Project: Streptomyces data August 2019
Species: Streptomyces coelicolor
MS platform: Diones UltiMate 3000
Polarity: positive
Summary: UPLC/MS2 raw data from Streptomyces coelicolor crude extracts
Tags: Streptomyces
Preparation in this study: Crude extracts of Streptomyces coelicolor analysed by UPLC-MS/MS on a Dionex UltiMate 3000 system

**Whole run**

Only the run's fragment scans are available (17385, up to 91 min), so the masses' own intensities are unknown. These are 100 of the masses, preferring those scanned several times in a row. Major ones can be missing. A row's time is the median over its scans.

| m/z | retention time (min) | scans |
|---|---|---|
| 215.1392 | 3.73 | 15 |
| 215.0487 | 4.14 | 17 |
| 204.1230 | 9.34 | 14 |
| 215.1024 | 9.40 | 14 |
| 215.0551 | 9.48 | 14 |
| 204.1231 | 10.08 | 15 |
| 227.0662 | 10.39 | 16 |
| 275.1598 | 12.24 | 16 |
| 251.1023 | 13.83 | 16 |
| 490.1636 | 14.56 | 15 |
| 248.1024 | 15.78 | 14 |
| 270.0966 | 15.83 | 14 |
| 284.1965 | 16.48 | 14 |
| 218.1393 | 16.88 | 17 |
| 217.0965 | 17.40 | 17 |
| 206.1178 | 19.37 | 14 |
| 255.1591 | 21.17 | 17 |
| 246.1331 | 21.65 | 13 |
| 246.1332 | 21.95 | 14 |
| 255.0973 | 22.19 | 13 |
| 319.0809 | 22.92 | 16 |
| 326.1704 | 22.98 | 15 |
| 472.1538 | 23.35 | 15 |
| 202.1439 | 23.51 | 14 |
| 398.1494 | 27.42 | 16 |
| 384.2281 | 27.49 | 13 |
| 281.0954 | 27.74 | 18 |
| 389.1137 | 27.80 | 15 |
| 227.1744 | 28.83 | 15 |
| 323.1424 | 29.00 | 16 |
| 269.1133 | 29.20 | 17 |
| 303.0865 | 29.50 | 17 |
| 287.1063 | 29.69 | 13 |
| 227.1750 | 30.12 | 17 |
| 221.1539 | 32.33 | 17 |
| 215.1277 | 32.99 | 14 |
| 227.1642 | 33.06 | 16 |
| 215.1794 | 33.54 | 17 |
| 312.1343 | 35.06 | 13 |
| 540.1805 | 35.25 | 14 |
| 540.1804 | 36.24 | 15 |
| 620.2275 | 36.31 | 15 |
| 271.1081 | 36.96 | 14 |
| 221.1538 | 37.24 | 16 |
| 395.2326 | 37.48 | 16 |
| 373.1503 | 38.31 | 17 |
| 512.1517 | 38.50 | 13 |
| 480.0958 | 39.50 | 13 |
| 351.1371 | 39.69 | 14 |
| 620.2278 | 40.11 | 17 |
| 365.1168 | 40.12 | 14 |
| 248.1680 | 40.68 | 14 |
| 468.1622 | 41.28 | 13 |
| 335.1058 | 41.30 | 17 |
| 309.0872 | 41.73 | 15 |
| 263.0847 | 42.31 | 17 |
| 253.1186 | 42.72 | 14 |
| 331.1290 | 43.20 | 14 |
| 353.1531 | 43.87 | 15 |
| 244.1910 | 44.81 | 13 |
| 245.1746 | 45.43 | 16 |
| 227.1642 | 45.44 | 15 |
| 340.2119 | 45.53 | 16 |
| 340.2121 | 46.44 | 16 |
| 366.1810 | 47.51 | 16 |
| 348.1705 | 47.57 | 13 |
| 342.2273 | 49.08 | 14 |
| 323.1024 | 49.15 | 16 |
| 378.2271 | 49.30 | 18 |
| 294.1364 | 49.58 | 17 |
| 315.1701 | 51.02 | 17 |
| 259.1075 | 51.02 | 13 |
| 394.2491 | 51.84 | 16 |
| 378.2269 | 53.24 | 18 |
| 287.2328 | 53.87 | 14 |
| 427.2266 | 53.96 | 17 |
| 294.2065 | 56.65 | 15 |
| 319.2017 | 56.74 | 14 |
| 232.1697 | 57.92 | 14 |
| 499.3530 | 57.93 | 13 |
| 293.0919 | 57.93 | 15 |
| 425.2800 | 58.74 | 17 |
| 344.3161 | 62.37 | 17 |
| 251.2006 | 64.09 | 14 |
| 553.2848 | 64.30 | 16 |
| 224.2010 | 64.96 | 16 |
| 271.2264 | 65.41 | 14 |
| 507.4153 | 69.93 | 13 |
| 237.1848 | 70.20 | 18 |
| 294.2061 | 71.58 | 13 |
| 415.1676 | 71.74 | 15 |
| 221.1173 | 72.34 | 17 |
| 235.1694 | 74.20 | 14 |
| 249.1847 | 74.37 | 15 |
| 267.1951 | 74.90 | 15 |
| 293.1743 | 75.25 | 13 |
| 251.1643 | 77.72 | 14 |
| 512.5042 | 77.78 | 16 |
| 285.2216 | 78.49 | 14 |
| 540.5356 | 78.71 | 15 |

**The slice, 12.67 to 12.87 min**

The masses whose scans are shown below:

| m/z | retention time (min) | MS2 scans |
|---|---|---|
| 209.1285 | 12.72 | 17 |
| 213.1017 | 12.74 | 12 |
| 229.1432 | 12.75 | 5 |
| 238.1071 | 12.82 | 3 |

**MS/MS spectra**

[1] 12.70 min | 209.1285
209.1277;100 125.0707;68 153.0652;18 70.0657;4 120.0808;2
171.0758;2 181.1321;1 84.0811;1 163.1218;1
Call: Composition C11H17N2O2+; not identified further.
Peak assignments:
  70.0657 = C4H8N+ (C7H9NO2 lost)
  125.0707 = C6H9N2O+ (C5H8O lost)
  153.0652 = C7H9N2O2+ (C4H8 lost)
  209.1277 = C11H17N2O2+ (precursor)

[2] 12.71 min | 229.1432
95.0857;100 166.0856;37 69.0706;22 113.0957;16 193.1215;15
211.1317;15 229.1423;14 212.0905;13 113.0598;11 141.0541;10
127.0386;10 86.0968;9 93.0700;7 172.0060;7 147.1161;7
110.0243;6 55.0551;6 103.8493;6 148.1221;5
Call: Likely formula C12H20O4 ([M+H]+, ion C12H21O4+).
Peak assignments:
  55.0551 = C4H7+ (C8H14O4 lost)
  69.0706 = C5H9+ (C7H12O4 lost)
  93.0700 = C7H9+ (C5H12O4 lost)
  95.0857 = C7H11+ (C5H10O4 lost)
  113.0598 = C6H9O2+ (C6H12O2 lost)
  113.0957 = C7H13O+ (C5H8O3 lost)
  127.0386 = C6H7O3+ (C6H14O lost)
  141.0541 = C7H9O3+ (C5H12O lost)
  147.1161 = C11H15+
  193.1215 = C12H17O2+ (2 H2O lost)
  211.1317 = C12H19O3+ (H2O lost)
  229.1423 = C12H21O4+ (precursor)

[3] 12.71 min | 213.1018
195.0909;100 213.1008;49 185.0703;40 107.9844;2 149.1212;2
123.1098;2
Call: Likely formula C13H12N2O ([M+H]+, ion C13H13N2O+).
Peak assignments:
  185.0703 = C11H9N2O+ (C2H4 lost)
  195.0909 = C13H11N2+ (H2O lost)
  213.1008 = C13H13N2O+ (precursor)

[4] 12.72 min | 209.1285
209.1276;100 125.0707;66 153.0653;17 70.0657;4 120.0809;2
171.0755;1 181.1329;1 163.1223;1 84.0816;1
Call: Composition C11H17N2O2+; not identified further.
Peak assignments:
  70.0657 = C4H8N+ (C7H9NO2 lost)
  125.0707 = C6H9N2O+ (C5H8O lost)
  153.0653 = C7H9N2O2+ (C4H8 lost)
  209.1276 = C11H17N2O2+ (precursor)

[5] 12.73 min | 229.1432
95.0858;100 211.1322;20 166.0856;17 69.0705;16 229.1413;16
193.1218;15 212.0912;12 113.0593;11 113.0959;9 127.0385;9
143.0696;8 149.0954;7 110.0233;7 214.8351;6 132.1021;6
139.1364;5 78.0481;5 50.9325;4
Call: Likely formula C12H20O4 ([M+H]+, ion C12H21O4+).
Peak assignments:
  69.0705 = C5H9+ (C7H12O4 lost)
  95.0858 = C7H11+ (C5H10O4 lost)
  113.0593 = C6H9O2+ (C6H12O2 lost)
  113.0959 = C7H13O+ (C5H8O3 lost)
  127.0385 = C6H7O3+ (C6H14O lost)
  143.0696 = C7H11O3+ (C5H10O lost)
  149.0954 = C10H13O+
  193.1218 = C12H17O2+ (2 H2O lost)
  211.1322 = C12H19O3+ (H2O lost)
  229.1413 = C12H21O4+ (precursor)

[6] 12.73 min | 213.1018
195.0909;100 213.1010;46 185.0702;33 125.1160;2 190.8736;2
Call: Likely formula C13H12N2O ([M+H]+, ion C13H13N2O+).
Peak assignments:
  185.0702 = C11H9N2O+ (C2H4 lost)
  195.0909 = C13H11N2+ (H2O lost)
  213.1010 = C13H13N2O+ (precursor)

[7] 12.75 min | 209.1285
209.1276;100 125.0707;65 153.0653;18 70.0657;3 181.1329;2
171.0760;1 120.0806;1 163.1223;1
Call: Composition C11H17N2O2+; not identified further.
Peak assignments:
  70.0657 = C4H8N+ (C7H9NO2 lost)
  125.0707 = C6H9N2O+ (C5H8O lost)
  153.0653 = C7H9N2O2+ (C4H8 lost)
  209.1276 = C11H17N2O2+ (precursor)

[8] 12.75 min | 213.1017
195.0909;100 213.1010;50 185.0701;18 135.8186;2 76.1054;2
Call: Likely formula C13H12N2O ([M+H]+, ion C13H13N2O+).
Peak assignments:
  185.0701 = C11H9N2O+ (C2H4 lost)
  195.0909 = C13H11N2+ (H2O lost)
  213.1010 = C13H13N2O+ (precursor)
Candidates for C13H12N2O [M+H]+, with the chance of each:
  Cordysinin C, CC(O)c1nccc2c1[nH]c1ccccc12: 0.26
  other: 0.74

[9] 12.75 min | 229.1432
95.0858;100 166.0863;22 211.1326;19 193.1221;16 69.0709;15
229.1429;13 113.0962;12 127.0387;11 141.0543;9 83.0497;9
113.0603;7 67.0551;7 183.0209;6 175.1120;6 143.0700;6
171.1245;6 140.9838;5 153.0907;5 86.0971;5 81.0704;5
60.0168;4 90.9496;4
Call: Likely formula C12H20O4 ([M+H]+, ion C12H21O4+).
Peak assignments:
  67.0551 = C5H7+ (C7H14O4 lost)
  69.0709 = C5H9+ (C7H12O4 lost)
  81.0704 = C6H9+ (C6H12O4 lost)
  83.0497 = C5H7O+ (C7H14O3 lost)
  95.0858 = C7H11+ (C5H10O4 lost)
  113.0603 = C6H9O2+ (C6H12O2 lost)
  113.0962 = C7H13O+ (C5H8O3 lost)
  127.0387 = C6H7O3+ (C6H14O lost)
  141.0543 = C7H9O3+ (C5H12O lost)
  143.0700 = C7H11O3+ (C5H10O lost)
  153.0907 = C9H13O2+ (C3H8O2 lost)
  175.1120 = C12H15O+ (3 H2O lost)
  193.1221 = C12H17O2+ (2 H2O lost)
  211.1326 = C12H19O3+ (H2O lost)
  229.1429 = C12H21O4+ (precursor)

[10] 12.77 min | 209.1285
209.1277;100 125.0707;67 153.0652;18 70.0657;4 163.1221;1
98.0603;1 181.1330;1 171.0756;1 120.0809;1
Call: Composition C11H17N2O2+; not identified further.
Peak assignments:
  70.0657 = C4H8N+ (C7H9NO2 lost)
  125.0707 = C6H9N2O+ (C5H8O lost)
  153.0652 = C7H9N2O2+ (C4H8 lost)
  209.1277 = C11H17N2O2+ (precursor)

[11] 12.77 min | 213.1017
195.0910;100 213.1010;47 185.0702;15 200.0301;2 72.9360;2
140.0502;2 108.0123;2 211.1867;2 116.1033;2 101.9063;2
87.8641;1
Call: Likely formula C13H12N2O ([M+H]+, ion C13H13N2O+).
Peak assignments:
  185.0702 = C11H9N2O+ (C2H4 lost)
  195.0910 = C13H11N2+ (H2O lost)
  213.1010 = C13H13N2O+ (precursor)

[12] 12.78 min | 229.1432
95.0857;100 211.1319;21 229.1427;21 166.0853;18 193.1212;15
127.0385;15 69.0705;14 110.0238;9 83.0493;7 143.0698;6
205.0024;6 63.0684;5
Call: Likely formula C12H20O4 ([M+H]+, ion C12H21O4+).
Peak assignments:
  69.0705 = C5H9+ (C7H12O4 lost)
  83.0493 = C5H7O+ (C7H14O3 lost)
  95.0857 = C7H11+ (C5H10O4 lost)
  127.0385 = C6H7O3+ (C6H14O lost)
  143.0698 = C7H11O3+ (C5H10O lost)
  193.1212 = C12H17O2+ (2 H2O lost)
  211.1319 = C12H19O3+ (H2O lost)
  229.1427 = C12H21O4+ (precursor)

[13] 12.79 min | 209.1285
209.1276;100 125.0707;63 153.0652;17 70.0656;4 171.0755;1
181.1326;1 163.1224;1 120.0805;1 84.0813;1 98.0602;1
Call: Composition C11H17N2O2+; not identified further.
Peak assignments:
  70.0656 = C4H8N+ (C7H9NO2 lost)
  125.0707 = C6H9N2O+ (C5H8O lost)
  153.0652 = C7H9N2O2+ (C4H8 lost)
  209.1276 = C11H17N2O2+ (precursor)

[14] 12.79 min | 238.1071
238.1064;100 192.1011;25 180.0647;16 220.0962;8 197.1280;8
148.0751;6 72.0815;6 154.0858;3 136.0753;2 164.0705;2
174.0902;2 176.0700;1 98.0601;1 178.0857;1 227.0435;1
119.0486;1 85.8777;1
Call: Likely formula C12H15NO4 ([M+H]+, ion C12H16NO4+).
Peak assignments:
  72.0815 = C4H10N+ (C8H6O4 lost)
  98.0601 = C5H8NO+ (C7H8O3 lost)
  136.0753 = C8H10NO+ (C4H6O3 lost)
  148.0751 = C9H10NO+ (C3H6O3 lost)
  154.0858 = C8H12NO2+ (C4H4O2 lost)
  164.0705 = C9H10NO2+ (C3H6O2 lost)
  174.0902 = C11H12NO+ (CH2O2 + H2O lost)
  176.0700 = C10H10NO2+ (C2H6O2 lost)
  178.0857 = C10H12NO2+ (C2H4O2 lost)
  180.0647 = C9H10NO3+ (C3H6O lost)
  192.1011 = C11H14NO2+ (CH2O2 lost)
  220.0962 = C12H14NO3+ (H2O lost)
  238.1064 = C12H16NO4+ (precursor)

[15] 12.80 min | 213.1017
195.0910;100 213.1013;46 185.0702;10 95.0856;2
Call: Likely formula C13H12N2O ([M+H]+, ion C13H13N2O+).
Peak assignments:
  185.0702 = C11H9N2O+ (C2H4 lost)
  195.0910 = C13H11N2+ (H2O lost)
  213.1013 = C13H13N2O+ (precursor)
Candidates for C13H12N2O [M+H]+, with the chance of each:
  Cordysinin C, CC(O)c1nccc2c1[nH]c1ccccc12: 0.18
  other: 0.82

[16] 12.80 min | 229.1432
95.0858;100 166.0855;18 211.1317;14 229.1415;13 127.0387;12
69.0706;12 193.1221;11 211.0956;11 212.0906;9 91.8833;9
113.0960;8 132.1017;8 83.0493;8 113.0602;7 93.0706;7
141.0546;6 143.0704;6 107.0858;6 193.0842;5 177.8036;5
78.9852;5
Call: Likely formula C12H20O4 ([M+H]+, ion C12H21O4+).
Peak assignments:
  69.0706 = C5H9+ (C7H12O4 lost)
  83.0493 = C5H7O+ (C7H14O3 lost)
  93.0706 = C7H9+ (C5H12O4 lost)
  95.0858 = C7H11+ (C5H10O4 lost)
  107.0858 = C8H11+ (C4H10O4 lost)
  113.0602 = C6H9O2+ (C6H12O2 lost)
  113.0960 = C7H13O+ (C5H8O3 lost)
  127.0387 = C6H7O3+ (C6H14O lost)
  141.0546 = C7H9O3+ (C5H12O lost)
  143.0704 = C7H11O3+ (C5H10O lost)
  193.1221 = C12H17O2+ (2 H2O lost)
  211.1317 = C12H19O3+ (H2O lost)
  229.1415 = C12H21O4+ (precursor)

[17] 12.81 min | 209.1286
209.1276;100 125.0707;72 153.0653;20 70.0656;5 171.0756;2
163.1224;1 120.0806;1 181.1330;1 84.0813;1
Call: Composition C11H17N2O2+; not identified further.
Peak assignments:
  70.0656 = C4H8N+ (C7H9NO2 lost)
  125.0707 = C6H9N2O+ (C5H8O lost)
  153.0653 = C7H9N2O2+ (C4H8 lost)
  209.1276 = C11H17N2O2+ (precursor)

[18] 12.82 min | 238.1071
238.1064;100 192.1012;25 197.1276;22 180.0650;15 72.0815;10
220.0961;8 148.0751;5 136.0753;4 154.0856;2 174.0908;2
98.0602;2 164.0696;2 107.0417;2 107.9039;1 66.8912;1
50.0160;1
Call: Likely formula C12H15NO4 ([M+H]+, ion C12H16NO4+).
Peak assignments:
  72.0815 = C4H10N+ (C8H6O4 lost)
  98.0602 = C5H8NO+ (C7H8O3 lost)
  136.0753 = C8H10NO+ (C4H6O3 lost)
  148.0751 = C9H10NO+ (C3H6O3 lost)
  154.0856 = C8H12NO2+ (C4H4O2 lost)
  164.0696 = C9H10NO2+ (C3H6O2 lost)
  174.0908 = C11H12NO+ (CH2O2 + H2O lost)
  180.0650 = C9H10NO3+ (C3H6O lost)
  192.1012 = C11H14NO2+ (CH2O2 lost)
  220.0961 = C12H14NO3+ (H2O lost)
  238.1064 = C12H16NO4+ (precursor)

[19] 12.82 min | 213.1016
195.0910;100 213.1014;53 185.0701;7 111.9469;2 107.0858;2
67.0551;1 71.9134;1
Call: Tentative composition C13H13N2O+.
Peak assignments:
  185.0701 = C11H9N2O+ (C2H4 lost)
  195.0910 = C13H11N2+ (H2O lost)
  213.1014 = C13H13N2O+ (precursor)
Candidates for C13H12N2O [M+H]+, with the chance of each:
  Cordysinin C, CC(O)c1nccc2c1[nH]c1ccccc12: 0.16
  other: 0.84

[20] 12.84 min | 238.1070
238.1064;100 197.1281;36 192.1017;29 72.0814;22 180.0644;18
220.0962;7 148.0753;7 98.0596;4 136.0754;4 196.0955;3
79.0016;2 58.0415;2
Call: Likely formula C12H15NO4 ([M+H]+, ion C12H16NO4+).
Peak assignments:
  72.0814 = C4H10N+ (C8H6O4 lost)
  98.0596 = C5H8NO+ (C7H8O3 lost)
  136.0754 = C8H10NO+ (C4H6O3 lost)
  148.0753 = C9H10NO+ (C3H6O3 lost)
  180.0644 = C9H10NO3+ (C3H6O lost)
  192.1017 = C11H14NO2+ (CH2O2 lost)
  196.0955 = C10H14NO3+ (C2H2O lost)
  220.0962 = C12H14NO3+ (H2O lost)
  238.1064 = C12H16NO4+ (precursor)

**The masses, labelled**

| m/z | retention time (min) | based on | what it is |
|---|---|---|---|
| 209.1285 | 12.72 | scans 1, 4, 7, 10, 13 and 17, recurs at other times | C11H17N2O2+ (perhaps background, or a peak's tail) |
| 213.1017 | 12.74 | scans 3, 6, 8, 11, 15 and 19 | probably C13H12N2O [M+H]+ |
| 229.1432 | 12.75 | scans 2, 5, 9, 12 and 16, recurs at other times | probably C12H20O4 [M+H]+ (perhaps background, or a peak's tail) |
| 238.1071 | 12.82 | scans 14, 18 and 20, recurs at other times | probably C12H15NO4 [M+H]+ (perhaps background, or a peak's tail) |